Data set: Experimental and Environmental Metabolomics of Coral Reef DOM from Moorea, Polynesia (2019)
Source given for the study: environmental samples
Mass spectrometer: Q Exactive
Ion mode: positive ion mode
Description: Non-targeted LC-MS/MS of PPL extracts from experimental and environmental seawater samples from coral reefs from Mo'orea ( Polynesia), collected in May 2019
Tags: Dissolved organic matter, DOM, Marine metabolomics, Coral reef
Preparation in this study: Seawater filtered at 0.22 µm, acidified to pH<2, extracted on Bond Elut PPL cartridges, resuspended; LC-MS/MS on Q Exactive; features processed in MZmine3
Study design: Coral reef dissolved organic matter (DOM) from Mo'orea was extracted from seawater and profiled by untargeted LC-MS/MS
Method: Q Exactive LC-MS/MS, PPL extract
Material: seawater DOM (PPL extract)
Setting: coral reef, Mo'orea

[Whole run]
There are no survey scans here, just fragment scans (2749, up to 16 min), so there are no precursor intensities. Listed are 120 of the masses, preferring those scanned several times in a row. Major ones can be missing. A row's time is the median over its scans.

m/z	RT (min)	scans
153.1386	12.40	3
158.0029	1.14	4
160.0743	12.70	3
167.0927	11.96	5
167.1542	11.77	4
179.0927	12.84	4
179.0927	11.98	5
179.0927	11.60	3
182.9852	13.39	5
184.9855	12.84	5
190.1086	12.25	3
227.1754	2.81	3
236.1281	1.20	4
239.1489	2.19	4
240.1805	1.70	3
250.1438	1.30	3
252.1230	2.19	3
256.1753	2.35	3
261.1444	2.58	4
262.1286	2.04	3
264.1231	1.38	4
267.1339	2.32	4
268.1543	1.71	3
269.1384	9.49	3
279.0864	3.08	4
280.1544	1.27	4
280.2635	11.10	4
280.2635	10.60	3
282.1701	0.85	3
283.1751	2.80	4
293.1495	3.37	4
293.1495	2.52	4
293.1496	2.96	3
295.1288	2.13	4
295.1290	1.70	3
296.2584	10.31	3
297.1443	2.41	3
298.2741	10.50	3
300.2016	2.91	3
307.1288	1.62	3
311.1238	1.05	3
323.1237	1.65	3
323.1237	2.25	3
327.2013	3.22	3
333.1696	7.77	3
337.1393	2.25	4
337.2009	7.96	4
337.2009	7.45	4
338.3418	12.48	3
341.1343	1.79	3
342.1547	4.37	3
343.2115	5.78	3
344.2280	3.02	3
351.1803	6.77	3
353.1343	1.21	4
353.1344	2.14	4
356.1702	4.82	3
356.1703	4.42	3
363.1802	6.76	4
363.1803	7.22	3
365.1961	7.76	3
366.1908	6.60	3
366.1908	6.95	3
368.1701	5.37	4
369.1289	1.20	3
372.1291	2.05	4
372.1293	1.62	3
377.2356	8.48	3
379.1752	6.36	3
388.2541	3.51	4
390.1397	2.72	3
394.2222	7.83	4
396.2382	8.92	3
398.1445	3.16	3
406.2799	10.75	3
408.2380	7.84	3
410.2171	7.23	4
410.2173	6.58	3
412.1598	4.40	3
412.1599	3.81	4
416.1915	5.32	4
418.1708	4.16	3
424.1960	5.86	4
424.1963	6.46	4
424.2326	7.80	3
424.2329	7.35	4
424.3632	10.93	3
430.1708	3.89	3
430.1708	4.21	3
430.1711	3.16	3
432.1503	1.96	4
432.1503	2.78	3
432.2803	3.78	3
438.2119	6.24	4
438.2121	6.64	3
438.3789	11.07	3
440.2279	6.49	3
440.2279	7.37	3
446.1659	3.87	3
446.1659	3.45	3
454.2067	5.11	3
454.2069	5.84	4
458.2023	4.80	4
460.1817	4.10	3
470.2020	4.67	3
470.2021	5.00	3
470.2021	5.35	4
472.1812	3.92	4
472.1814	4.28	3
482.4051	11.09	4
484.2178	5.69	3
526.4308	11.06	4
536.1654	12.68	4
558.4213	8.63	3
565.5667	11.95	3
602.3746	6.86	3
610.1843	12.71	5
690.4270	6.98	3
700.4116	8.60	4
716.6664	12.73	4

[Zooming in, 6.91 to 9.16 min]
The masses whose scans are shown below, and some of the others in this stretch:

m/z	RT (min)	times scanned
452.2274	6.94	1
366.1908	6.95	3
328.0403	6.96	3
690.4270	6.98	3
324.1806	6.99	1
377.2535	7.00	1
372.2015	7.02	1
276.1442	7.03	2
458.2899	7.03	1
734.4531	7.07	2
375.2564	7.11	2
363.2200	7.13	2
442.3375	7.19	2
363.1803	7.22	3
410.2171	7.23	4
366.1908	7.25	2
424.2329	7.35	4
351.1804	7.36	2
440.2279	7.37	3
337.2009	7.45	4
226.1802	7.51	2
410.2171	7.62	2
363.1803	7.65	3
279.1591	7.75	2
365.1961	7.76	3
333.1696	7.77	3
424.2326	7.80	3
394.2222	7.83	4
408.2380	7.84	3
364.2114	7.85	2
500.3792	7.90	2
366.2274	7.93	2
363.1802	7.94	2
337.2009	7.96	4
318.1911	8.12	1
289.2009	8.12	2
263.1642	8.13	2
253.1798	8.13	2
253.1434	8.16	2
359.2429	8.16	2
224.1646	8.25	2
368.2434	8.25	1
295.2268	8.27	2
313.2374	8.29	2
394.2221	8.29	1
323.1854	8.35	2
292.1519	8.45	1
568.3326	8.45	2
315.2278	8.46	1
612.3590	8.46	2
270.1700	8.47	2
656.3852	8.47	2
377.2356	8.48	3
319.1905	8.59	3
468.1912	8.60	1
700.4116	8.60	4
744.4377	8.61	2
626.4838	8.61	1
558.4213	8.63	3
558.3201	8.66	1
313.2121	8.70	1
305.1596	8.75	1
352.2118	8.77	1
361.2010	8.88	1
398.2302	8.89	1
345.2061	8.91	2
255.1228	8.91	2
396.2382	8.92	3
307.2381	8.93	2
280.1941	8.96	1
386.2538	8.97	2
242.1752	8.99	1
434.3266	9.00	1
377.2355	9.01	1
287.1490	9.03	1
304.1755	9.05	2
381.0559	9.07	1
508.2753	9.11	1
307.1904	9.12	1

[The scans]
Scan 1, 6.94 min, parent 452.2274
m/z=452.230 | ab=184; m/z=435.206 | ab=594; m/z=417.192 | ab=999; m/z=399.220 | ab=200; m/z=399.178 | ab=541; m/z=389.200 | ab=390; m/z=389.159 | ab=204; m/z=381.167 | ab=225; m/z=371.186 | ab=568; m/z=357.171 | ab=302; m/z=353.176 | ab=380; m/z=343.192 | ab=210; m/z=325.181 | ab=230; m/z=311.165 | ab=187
C23H34NO8+; most likely C23H30O8 as [M+NH4]+. No structure assigned. (p = 0.98).
Peaks:
  311.165 C20H23O3+
  325.181 C21H25O3+
  353.176 C22H25O4+
  357.171 C21H25O5+
  371.186 C22H27O5+
  389.159 C21H25O7+
  417.192 C23H29O7+ loss of H2O + NH3
  452.230 C23H34NO8+ (precursor)

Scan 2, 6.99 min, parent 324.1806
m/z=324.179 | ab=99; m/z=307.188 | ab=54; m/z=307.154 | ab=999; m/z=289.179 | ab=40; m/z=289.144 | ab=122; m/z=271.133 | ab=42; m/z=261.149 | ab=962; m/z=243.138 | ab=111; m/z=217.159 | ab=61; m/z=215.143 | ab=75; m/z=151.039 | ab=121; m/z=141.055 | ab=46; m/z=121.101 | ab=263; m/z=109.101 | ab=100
C17H26NO5+; most likely C17H22O5 as [M+NH4]+. No structure assigned. (p = 0.99).
Peaks:
  109.101 C8H13+
  121.101 C9H13+
  141.055 C7H9O3+ loss of C10H17NO2
  151.039 C8H7O3+ loss of C9H19NO2
  215.143 C15H19O+ loss of C2H7NO4
  217.159 C15H21O+ loss of C2H5NO4
  243.138 C16H19O2+
  261.149 C16H21O3+ loss of CH5NO2
  271.133 C17H19O3+ loss of 2 H2O + NH3
  289.144 C17H21O4+ loss of H2O + NH3
  307.154 C17H23O5+ loss of NH3
  324.179 C17H26NO5+ (precursor)

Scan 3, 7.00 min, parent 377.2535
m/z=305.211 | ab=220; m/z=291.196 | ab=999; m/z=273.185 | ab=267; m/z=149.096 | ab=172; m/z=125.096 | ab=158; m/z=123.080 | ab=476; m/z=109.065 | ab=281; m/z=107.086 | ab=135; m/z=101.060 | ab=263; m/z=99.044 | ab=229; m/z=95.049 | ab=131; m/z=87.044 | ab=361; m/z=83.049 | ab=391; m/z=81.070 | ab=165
C19H37O7+; most likely C19H36O7 as [M+H]+. No structure assigned. (p = 0.94). Class: Fatty Acyls.
Peaks:
  81.070 C6H9+
  83.049 C5H7O+
  87.044 C4H7O2+
  95.049 C6H7O+
  99.044 C5H7O2+
  101.060 C5H9O2+
  107.086 C8H11+
  109.065 C7H9O+
  123.080 C8H11O+
  125.096 C8H13O+
  149.096 C10H13O+
  273.185 C18H25O2+
  291.196 C18H27O3+
  305.211 C19H29O3+

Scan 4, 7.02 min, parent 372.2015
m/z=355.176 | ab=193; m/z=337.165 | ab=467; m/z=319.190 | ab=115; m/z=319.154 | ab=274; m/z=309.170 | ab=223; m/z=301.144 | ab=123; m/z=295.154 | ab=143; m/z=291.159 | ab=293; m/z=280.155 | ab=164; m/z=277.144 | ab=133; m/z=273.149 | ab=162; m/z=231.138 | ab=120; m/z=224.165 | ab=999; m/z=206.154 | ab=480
The ion is C18H30NO7+. (p = 0.99).
Peaks:
  206.154 C13H20NO+ loss of C5H10O6
  224.165 C13H22NO2+ loss of C5H8O5
  231.138 C15H19O2+
  273.149 C17H21O3+
  277.144 C16H21O4+
  280.155 C15H22NO4+ loss of C3H8O3
  291.159 C17H23O4+
  295.154 C16H23O5+ loss of C2H7NO2
  301.144 C18H21O4+
  309.170 C17H25O5+ loss of CH5NO2
  319.154 C18H23O5+ loss of 2 H2O + NH3
  337.165 C18H25O6+ loss of H2O + NH3
  355.176 C18H27O7+ loss of NH3

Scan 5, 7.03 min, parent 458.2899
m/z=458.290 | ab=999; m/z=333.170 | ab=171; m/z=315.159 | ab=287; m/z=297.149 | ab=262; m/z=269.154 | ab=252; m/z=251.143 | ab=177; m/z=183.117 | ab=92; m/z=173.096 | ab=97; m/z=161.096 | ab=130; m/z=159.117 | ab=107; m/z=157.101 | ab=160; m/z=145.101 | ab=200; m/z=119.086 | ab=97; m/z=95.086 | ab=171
The ion is C27H40NO5+. (p = 0.97).
Peaks:
  95.086 C7H11+
  119.086 C9H11+
  145.101 C11H13+
  157.101 C12H13+
  159.117 C12H15+
  161.096 C11H13O+
  173.096 C12H13O+
  183.117 C14H15+
  251.143 C18H19O+
  269.154 C18H21O2+ loss of C9H19NO3
  297.149 C19H21O3+ loss of C8H19NO2
  315.159 C19H23O4+ loss of C8H17NO
  333.170 C19H25O5+ loss of C8H15N
  458.290 C27H40NO5+ (precursor)

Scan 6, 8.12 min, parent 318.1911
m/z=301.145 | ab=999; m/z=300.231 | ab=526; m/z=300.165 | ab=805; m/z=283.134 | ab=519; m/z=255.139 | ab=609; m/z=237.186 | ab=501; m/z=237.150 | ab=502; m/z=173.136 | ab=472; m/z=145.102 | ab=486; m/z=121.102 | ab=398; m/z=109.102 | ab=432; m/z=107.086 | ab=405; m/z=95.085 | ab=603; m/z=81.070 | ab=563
The ion is C15H28NO6+. A better scan would help confirm this.

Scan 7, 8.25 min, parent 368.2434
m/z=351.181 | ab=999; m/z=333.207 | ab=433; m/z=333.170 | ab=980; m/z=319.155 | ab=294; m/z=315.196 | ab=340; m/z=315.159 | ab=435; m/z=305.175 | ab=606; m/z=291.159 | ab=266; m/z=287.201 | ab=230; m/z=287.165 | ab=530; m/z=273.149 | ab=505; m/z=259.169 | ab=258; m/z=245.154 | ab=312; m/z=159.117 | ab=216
C20H34NO5+; most likely C20H30O5 as [M+NH4]+. No structure assigned. (p = 0.94).
Peaks:
  159.117 C12H15+
  259.169 C17H23O2+
  273.149 C17H21O3+
  287.165 C18H23O3+
  287.201 C19H27O2+
  291.159 C17H23O4+
  305.175 C18H25O4+
  315.196 C20H27O3+ loss of 2 H2O + NH3
  333.207 C20H29O4+ loss of H2O + NH3

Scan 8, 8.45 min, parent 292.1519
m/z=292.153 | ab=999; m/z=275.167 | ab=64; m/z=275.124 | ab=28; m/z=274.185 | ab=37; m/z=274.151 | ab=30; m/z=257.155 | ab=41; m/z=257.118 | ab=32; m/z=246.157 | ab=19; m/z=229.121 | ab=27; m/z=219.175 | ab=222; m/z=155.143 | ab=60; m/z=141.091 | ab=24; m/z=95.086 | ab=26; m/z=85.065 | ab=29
The ion is C14H23NNaO4+. Another ion of the same compound would help confirm this.

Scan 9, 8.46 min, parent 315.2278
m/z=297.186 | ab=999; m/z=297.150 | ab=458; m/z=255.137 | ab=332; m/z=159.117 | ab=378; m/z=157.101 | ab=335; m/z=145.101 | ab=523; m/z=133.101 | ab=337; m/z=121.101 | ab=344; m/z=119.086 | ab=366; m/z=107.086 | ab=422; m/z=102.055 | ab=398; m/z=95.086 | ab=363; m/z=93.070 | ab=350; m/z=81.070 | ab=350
C16H31N2O4+; most likely C16H30N2O4 as [M+H]+. No structure assigned. (p = 0.91). Class: Carboxylic acids and derivatives. A better scan would help confirm this.
Peaks:
  81.070 C6H9+
  93.070 C7H9+
  95.086 C7H11+
  102.055 C4H8NO2+
  107.086 C8H11+
  119.086 C9H11+
  121.101 C9H13+ loss of C7H18N2O4
  133.101 C10H13+
  145.101 C11H13+
  157.101 C12H13+
  159.117 C12H15+
Chance of each structure for C16H30N2O4 [M+H]+:
  5-amino-5-oxo-2-(undecanoylamino)pentanoic acid, CCCCCCCCCCC(=O)NC(CCC(N)=O)C(=O)O, p=38%
  other, p=62%

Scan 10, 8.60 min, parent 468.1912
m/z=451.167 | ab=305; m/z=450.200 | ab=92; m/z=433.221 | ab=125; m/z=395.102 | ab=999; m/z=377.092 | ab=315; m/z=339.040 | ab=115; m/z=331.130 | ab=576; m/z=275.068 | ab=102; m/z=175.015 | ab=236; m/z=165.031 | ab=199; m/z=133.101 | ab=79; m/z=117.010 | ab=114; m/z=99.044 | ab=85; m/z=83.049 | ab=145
Low-mass fragments fit 133.101 C10H13+, 99.044 C5H7O2+, 83.049 C5H7O+.

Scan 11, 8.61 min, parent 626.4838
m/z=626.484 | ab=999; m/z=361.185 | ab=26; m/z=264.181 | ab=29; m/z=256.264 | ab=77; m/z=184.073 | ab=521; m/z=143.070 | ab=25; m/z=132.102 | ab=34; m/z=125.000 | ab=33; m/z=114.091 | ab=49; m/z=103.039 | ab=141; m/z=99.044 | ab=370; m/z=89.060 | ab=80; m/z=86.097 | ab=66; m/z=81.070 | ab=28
Low-mass fragments fit 132.102 C6H14NO2+, 114.091 C6H12NO+, 103.039 C4H7O3+, 99.044 C5H7O2+, 89.060 C4H9O2+, 86.097 C5H12N+, 81.070 C6H9+.

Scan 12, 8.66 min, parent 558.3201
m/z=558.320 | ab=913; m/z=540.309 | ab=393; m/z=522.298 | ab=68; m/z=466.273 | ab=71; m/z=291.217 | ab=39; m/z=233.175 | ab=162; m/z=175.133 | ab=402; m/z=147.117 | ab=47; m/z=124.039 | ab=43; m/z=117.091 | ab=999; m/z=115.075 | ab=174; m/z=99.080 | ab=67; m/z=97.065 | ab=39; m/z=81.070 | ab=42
Neutral losses: H2O to 540.309. Ranked ion formulas (unconfirmed): C28H49NO8P+ 0.56. If right, neutral C28H48NO8P, [M+H]+. Assuming C28H49NO8P+: peaks explained: 540.309 C28H47NO7P+, 522.298 C28H45NO6P+, 466.273 C25H41NO5P+, 233.175 C12H25O4+, 175.133 C9H19O3+, 147.117 C11H15+, 124.039 C6H6NO2+, 117.091 C6H13O2+, 115.075 C6H11O2+, 99.080 C6H11O+, 81.070 C6H9+.

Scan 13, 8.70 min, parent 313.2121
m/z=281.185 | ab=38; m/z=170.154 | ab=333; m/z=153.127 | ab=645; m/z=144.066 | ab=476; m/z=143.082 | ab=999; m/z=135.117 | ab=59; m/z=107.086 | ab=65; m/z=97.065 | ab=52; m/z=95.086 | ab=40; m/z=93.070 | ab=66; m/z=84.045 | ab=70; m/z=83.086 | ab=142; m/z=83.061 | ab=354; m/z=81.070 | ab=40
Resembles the [M+H]+ spectrum of FA 10:1 amide of glutamine (m/z 299.1965); the precursor differs by +CH2. That gives C16H28N2O4 ([M+H]+). The formula is firmer than the structure.
Peaks:
  81.070 C6H9+
  83.061 C4H7N2+
  83.086 C6H11+
  84.045 C4H6NO+
  93.070 C7H9+
  95.086 C7H11+
  97.065 C6H9O+
  107.086 C8H11+
  135.117 C10H15+ loss of C6H14N2O4
  143.082 C6H11N2O2+ loss of C10H18O2
  144.066 C6H10NO3+ loss of C10H19NO
  153.127 C10H17O+ loss of C6H12N2O3
  170.154 C10H20NO+ loss of C6H9NO3

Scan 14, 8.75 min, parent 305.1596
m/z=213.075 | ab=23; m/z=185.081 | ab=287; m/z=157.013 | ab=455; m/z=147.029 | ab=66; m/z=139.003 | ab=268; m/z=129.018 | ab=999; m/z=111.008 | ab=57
C14H25O7+; most likely C14H24O7 as [M+H]+. No structure assigned. (p = 0.98). Class: Carboxylic acids and derivatives.
Peaks:
  111.008 C5H3O3+
  129.018 C5H5O4+ loss of C9H20O3
  147.029 C5H7O5+ loss of C9H18O2
  157.013 C6H5O5+
  185.081 C9H13O4+ loss of C5H12O3
Chance of each structure for C14H24O7 [M+H]+:
  CCCCOC(=O)CC(O)(CC(=O)OCC)C(=O)OCC, p=6%
  5-butoxy-3-butoxycarbonyl-3-hydroxy-5-oxopentanoic acid, CCCCOC(=O)CC(O)(CC(=O)O)C(=O)OCCCC, p=5%
  1,3-Dibutyl citrate, CCCCOC(=O)CC(O)(CC(=O)OCCCC)C(=O)O, p=5%
  other, p=84%

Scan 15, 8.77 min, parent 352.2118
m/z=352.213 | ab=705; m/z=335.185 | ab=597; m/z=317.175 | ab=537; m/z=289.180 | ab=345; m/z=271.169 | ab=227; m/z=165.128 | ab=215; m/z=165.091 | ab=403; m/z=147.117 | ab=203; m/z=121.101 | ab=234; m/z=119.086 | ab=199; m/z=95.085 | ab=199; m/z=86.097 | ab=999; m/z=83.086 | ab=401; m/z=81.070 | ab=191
The ion is C19H30NO5+. (p = 1.00).
Peaks:
  81.070 C6H9+
  83.086 C6H11+
  95.085 C7H11+
  119.086 C9H11+
  121.101 C9H13+
  147.117 C11H15+
  165.091 C10H13O2+ loss of C9H17NO3
  165.128 C11H17O+ loss of C8H13NO4
  271.169 C18H23O2+
  289.180 C18H25O3+ loss of CH5NO2
  317.175 C19H25O4+ loss of H2O + NH3
  335.185 C19H27O5+ loss of NH3
  352.213 C19H30NO5+ (precursor)

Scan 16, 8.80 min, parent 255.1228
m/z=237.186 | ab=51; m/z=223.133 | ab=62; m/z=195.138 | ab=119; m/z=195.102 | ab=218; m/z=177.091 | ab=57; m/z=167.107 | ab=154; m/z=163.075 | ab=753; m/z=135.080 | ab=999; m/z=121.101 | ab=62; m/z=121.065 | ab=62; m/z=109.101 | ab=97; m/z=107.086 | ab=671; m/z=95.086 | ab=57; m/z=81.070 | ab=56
The ion is C13H19O5+. (p = 1.00).
Peaks:
  81.070 C6H9+ loss of C7H10O5
  95.086 C7H11+ loss of C6H8O5
  107.086 C8H11+ loss of C5H8O5
  109.101 C8H13+ loss of C5H6O5
  121.065 C8H9O+ loss of C5H10O4
  121.101 C9H13+ loss of C4H6O5
  135.080 C9H11O+ loss of C4H8O4
  163.075 C10H11O2+ loss of C3H8O3
  167.107 C10H15O2+ loss of C3H4O3
  177.091 C11H13O2+ loss of C2H6O3
  195.102 C11H15O3+ loss of C2H4O2

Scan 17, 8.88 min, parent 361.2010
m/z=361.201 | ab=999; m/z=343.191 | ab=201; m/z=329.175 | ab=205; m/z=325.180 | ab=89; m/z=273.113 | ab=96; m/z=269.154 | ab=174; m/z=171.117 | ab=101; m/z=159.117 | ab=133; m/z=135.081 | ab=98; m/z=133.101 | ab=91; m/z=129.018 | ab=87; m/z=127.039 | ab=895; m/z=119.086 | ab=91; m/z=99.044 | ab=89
The ion is C21H29O5+. (p = 1.00).
Peaks:
  99.044 C5H7O2+
  119.086 C9H11+
  127.039 C6H7O3+
  129.018 C5H5O4+
  133.101 C10H13+
  135.081 C9H11O+
  159.117 C12H15+
  171.117 C13H15+ loss of C8H14O5
  269.154 C18H21O2+ loss of C3H8O3
  273.113 C16H17O4+ loss of C5H12O
  325.180 C21H25O3+ loss of 2 H2O
  329.175 C20H25O4+ loss of CH4O
  343.191 C21H27O4+ loss of H2O
  361.201 C21H29O5+ (precursor)

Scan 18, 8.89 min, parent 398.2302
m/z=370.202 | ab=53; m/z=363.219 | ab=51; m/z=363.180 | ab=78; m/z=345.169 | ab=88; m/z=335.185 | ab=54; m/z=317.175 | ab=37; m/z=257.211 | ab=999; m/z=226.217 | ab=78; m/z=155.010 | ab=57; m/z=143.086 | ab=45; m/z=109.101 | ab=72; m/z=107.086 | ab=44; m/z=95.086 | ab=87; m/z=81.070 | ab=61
lysophosphatidylethanolamine; LPE 12:0; C17H36NO7P; [M+H]+.
Peaks:
  81.070 C6H9+
  95.086 C7H11+
  107.086 C8H11+
  109.101 C8H13+
  143.086 C11H11+
  155.010 C3H8O5P+
  226.217 C14H28NO+ loss of C3H9O6P
  257.211 C15H29O3+ loss of C2H8NO4P

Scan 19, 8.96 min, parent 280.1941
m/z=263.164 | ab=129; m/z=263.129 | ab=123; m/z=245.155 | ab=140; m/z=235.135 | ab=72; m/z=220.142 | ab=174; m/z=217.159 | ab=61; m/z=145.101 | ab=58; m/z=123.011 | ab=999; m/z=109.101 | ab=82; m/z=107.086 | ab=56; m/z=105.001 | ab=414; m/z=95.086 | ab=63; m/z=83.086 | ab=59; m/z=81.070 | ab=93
C13H30NO3S+; most likely C13H26O3S as [M+NH4]+. No structure assigned. (p = 0.77).
Peaks:
  81.070 C6H9+
  83.086 C6H11+
  95.086 C7H11+
  105.001 C3H5O2S+
  107.086 C8H11+
  109.101 C8H13+
  123.011 C3H7O3S+ loss of C10H23N
  145.101 C11H13+

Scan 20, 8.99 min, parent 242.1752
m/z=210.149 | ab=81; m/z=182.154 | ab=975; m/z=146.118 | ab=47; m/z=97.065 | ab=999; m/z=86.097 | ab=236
C13H24NO3+; most likely C13H23NO3 as [M+H]+. No structure assigned. (p = 0.90). Class: Carboxylic acids and derivatives.
Peaks:
  86.097 C5H12N+ loss of C8H12O3
  97.065 C6H9O+ loss of C7H15NO2
  146.118 C7H16NO2+ loss of C6H8O
  182.154 C11H20NO+ loss of C2H4O2
  210.149 C12H20NO2+ loss of CH4O
Chance of each structure for C13H23NO3 [M+H]+:
  CCCC=CC(=O)NC(C(=O)OC)C(C)CC, p=15%
  other, p=85%

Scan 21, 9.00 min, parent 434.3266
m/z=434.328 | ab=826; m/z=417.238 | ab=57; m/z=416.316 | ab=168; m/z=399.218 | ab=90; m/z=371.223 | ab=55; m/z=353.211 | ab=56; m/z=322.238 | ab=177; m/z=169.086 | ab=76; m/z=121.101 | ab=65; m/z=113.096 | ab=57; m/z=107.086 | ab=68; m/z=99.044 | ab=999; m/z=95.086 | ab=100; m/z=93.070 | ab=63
The ion is C26H44NO4+. (p = 0.99).
Peaks:
  93.070 C7H9+
  95.086 C7H11+
  99.044 C5H7O2+
  107.086 C8H11+
  113.096 C7H13O+
  121.101 C9H13+
  169.086 C9H13O3+
  322.238 C19H32NO3+ loss of C7H12O
  416.316 C26H42NO3+ loss of H2O
  434.328 C26H44NO4+ (precursor)

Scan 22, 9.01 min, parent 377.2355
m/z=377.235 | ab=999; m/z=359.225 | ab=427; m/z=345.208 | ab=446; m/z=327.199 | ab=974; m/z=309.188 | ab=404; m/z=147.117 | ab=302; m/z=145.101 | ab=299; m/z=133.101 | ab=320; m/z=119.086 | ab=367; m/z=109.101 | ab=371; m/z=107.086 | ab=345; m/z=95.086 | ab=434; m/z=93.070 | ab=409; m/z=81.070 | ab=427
Ion formula probably C19H37O5S+. The call may need more than this one scan. (p = 0.57).
Peaks:
  81.070 C6H9+
  93.070 C7H9+
  95.086 C7H11+
  107.086 C8H11+
  109.101 C8H13+
  119.086 C9H11+
  133.101 C10H13+
  145.101 C11H13+
  147.117 C11H15+
  309.188 C18H29O2S+
  327.199 C18H31O3S+
  359.225 C19H35O4S+ loss of H2O
  377.235 C19H37O5S+ (precursor)

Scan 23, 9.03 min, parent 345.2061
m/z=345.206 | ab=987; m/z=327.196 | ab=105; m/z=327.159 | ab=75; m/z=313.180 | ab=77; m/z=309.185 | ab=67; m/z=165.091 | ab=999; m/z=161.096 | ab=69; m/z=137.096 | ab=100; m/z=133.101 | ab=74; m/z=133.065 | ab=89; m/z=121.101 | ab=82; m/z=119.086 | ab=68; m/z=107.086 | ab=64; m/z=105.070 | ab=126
The ion is C21H29O4+. (p = 1.00).
Peaks:
  105.070 C8H9+
  107.086 C8H11+
  119.086 C9H11+
  121.101 C9H13+
  133.065 C9H9O+
  133.101 C10H13+
  137.096 C9H13O+
  161.096 C11H13O+ loss of C10H16O3
  165.091 C10H13O2+ loss of C11H16O2
  309.185 C21H25O2+ loss of 2 H2O
  313.180 C20H25O3+ loss of CH4O
  327.196 C21H27O3+ loss of H2O
  345.206 C21H29O4+ (precursor)

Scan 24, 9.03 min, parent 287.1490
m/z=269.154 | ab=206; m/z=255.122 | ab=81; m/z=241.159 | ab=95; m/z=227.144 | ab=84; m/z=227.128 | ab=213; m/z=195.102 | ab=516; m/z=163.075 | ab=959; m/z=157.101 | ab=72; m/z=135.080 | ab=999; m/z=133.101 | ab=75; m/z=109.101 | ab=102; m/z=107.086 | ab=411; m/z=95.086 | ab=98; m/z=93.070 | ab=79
C14H23O6+; most likely C14H22O6 as [M+H]+. No structure assigned. (p = 0.93).
Peaks:
  93.070 C7H9+ loss of C7H14O6
  95.086 C7H11+ loss of C7H12O6
  107.086 C8H11+ loss of C6H12O6
  109.101 C8H13+ loss of C6H10O6
  133.101 C10H13+ loss of C4H10O6
  135.080 C9H11O+ loss of C5H12O5
  157.101 C12H13+
  195.102 C11H15O3+ loss of C3H8O3
  227.128 C12H19O4+ loss of C2H4O2
  255.122 C13H19O5+ loss of CH4O

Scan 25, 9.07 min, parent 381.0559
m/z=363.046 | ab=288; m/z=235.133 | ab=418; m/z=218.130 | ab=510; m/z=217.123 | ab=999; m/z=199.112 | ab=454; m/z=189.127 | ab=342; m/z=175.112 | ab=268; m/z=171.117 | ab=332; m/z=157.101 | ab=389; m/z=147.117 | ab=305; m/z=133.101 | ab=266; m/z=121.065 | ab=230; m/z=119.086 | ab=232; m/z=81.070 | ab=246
Neutral losses: H2O to 363.046. Low-mass fragments fit 171.117 C13H15+, 157.101 C12H13+, 147.117 C11H15+, 133.101 C10H13+, 121.065 C8H9O+, 119.086 C9H11+, 81.070 C6H9+. Ranked ion formulas (unconfirmed): C18H18ClO5S+ 0.24; C15H18BrN4O3+ 0.24.

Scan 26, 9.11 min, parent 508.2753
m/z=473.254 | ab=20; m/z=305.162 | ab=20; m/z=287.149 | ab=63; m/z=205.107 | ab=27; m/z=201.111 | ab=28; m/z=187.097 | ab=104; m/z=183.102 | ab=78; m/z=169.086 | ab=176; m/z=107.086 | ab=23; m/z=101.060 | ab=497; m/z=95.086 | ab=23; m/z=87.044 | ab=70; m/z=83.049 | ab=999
C23H42NO11+; most likely C23H38O11 as [M+NH4]+. No structure assigned. (p = 0.98).
Peaks:
  83.049 C5H7O+
  87.044 C4H7O2+
  101.060 C5H9O2+
  169.086 C9H13O3+
  183.102 C10H15O3+
  187.097 C9H15O4+
  287.149 C14H23O6+

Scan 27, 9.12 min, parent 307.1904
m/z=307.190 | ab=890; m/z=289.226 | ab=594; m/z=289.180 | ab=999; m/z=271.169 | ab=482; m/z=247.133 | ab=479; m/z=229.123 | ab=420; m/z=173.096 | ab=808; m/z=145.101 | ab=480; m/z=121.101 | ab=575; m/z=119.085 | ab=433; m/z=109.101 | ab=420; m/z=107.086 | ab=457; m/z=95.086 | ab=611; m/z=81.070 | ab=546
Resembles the [M+H]+ spectrum of parthenolide (C=C1C(=O)OC2C1CCC(C)=CCCC1(C)OC21, m/z 249.1485); the precursor differs by +C3H6O. Ion C18H27O4+, neutral C18H26O4. Treat the relationship as a lead only.
Peaks:
  81.070 C6H9+
  95.086 C7H11+
  107.086 C8H11+
  109.101 C8H13+ loss of C10H14O4
  119.085 C9H11+ loss of C9H16O4
  121.101 C9H13+ loss of C9H14O4
  145.101 C11H13+ loss of C7H14O4
  173.096 C12H13O+ loss of C6H14O3
  229.123 C15H17O2+
  247.133 C15H19O3+ loss of C3H8O
  271.169 C18H23O2+ loss of 2 H2O
  289.180 C18H25O3+ loss of H2O
  307.190 C18H27O4+ (precursor)

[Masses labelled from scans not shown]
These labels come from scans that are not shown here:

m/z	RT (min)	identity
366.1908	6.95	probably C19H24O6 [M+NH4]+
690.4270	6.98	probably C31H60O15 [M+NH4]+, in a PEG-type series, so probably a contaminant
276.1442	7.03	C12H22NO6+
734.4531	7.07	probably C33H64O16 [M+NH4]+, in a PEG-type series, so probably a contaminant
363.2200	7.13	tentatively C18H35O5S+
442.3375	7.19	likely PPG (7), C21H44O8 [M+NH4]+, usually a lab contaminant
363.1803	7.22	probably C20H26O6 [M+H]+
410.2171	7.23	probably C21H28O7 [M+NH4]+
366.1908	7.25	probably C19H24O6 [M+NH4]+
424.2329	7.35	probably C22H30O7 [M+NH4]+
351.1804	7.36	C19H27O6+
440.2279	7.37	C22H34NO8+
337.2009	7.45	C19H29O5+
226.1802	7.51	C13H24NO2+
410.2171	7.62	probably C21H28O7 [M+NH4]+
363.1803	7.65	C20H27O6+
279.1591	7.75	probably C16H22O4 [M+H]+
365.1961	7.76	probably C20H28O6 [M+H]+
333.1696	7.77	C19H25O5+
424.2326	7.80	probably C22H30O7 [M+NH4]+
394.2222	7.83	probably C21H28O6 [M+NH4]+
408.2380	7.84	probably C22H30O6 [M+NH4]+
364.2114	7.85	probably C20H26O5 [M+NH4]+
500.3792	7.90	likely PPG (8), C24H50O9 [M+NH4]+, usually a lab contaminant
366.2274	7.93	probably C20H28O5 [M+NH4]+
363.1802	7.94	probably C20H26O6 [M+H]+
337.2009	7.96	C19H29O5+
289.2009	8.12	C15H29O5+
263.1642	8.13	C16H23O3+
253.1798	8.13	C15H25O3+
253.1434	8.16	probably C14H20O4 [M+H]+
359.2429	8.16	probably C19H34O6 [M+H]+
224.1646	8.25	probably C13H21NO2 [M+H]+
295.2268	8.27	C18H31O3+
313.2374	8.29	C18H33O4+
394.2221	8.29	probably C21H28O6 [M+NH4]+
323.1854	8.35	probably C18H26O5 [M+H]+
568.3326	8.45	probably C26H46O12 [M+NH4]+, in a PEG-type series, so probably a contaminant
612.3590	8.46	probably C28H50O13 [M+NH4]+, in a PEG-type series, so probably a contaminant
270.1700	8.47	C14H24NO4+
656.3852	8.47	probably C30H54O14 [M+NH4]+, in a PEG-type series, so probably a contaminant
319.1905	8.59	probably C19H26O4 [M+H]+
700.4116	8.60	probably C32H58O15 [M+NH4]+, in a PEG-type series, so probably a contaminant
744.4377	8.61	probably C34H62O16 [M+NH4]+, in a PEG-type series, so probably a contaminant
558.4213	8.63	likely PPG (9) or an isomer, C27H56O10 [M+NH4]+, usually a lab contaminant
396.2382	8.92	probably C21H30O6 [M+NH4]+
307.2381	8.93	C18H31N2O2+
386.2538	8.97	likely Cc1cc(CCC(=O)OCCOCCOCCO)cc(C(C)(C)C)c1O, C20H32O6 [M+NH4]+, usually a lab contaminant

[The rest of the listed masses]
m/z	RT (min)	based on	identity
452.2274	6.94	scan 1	probably C23H30O8 [M+NH4]+
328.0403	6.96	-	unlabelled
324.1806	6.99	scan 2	probably C17H22O5 [M+NH4]+
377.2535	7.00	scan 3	probably C19H36O7 [M+H]+
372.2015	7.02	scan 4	C18H30NO7+
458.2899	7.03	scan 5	C27H40NO5+
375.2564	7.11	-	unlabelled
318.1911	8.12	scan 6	probably C15H28NO6+
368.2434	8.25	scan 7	probably C20H30O5 [M+NH4]+
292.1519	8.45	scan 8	probably C14H23NNaO4+
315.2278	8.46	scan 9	probably C16H30N2O4 [M+H]+
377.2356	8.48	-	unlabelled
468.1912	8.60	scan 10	unlabelled
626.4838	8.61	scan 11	unlabelled
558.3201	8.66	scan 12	unlabelled
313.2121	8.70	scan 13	probably C16H28N2O4 [M+H]+
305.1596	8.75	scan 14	probably C14H24O7 [M+H]+
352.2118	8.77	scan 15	C19H30NO5+
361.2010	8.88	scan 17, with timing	probably [M+H-H2O]+ of the molecule that gives 396.2382 (C21H30O6)
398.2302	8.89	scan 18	LPE 12:0, C17H36NO7P [M+H]+
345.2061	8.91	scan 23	C21H29O4+
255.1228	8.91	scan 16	C13H19O5+
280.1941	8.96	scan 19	probably C13H26O3S [M+NH4]+
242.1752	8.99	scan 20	probably C13H23NO3 [M+H]+
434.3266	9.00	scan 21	C26H44NO4+
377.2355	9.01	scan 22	tentatively C19H37O5S+
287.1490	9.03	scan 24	probably C14H22O6 [M+H]+
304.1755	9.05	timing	probably [M+NH4]+ of the molecule that gives 287.1490 (C14H22O6)
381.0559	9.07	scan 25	unlabelled
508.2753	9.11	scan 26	probably C23H38O11 [M+NH4]+
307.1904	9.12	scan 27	probably C18H26O4 [M+H]+

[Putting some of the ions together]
- At 8.92 min, 2 masses probably come from one molecule, C21H30O6: 396.2382 [M+NH4]+ and 361.2010 [M+H-H2O]+.
- At 9.03 min, 2 masses probably come from one molecule, C14H22O6: 287.1490 [M+H]+ and 304.1755 [M+NH4]+.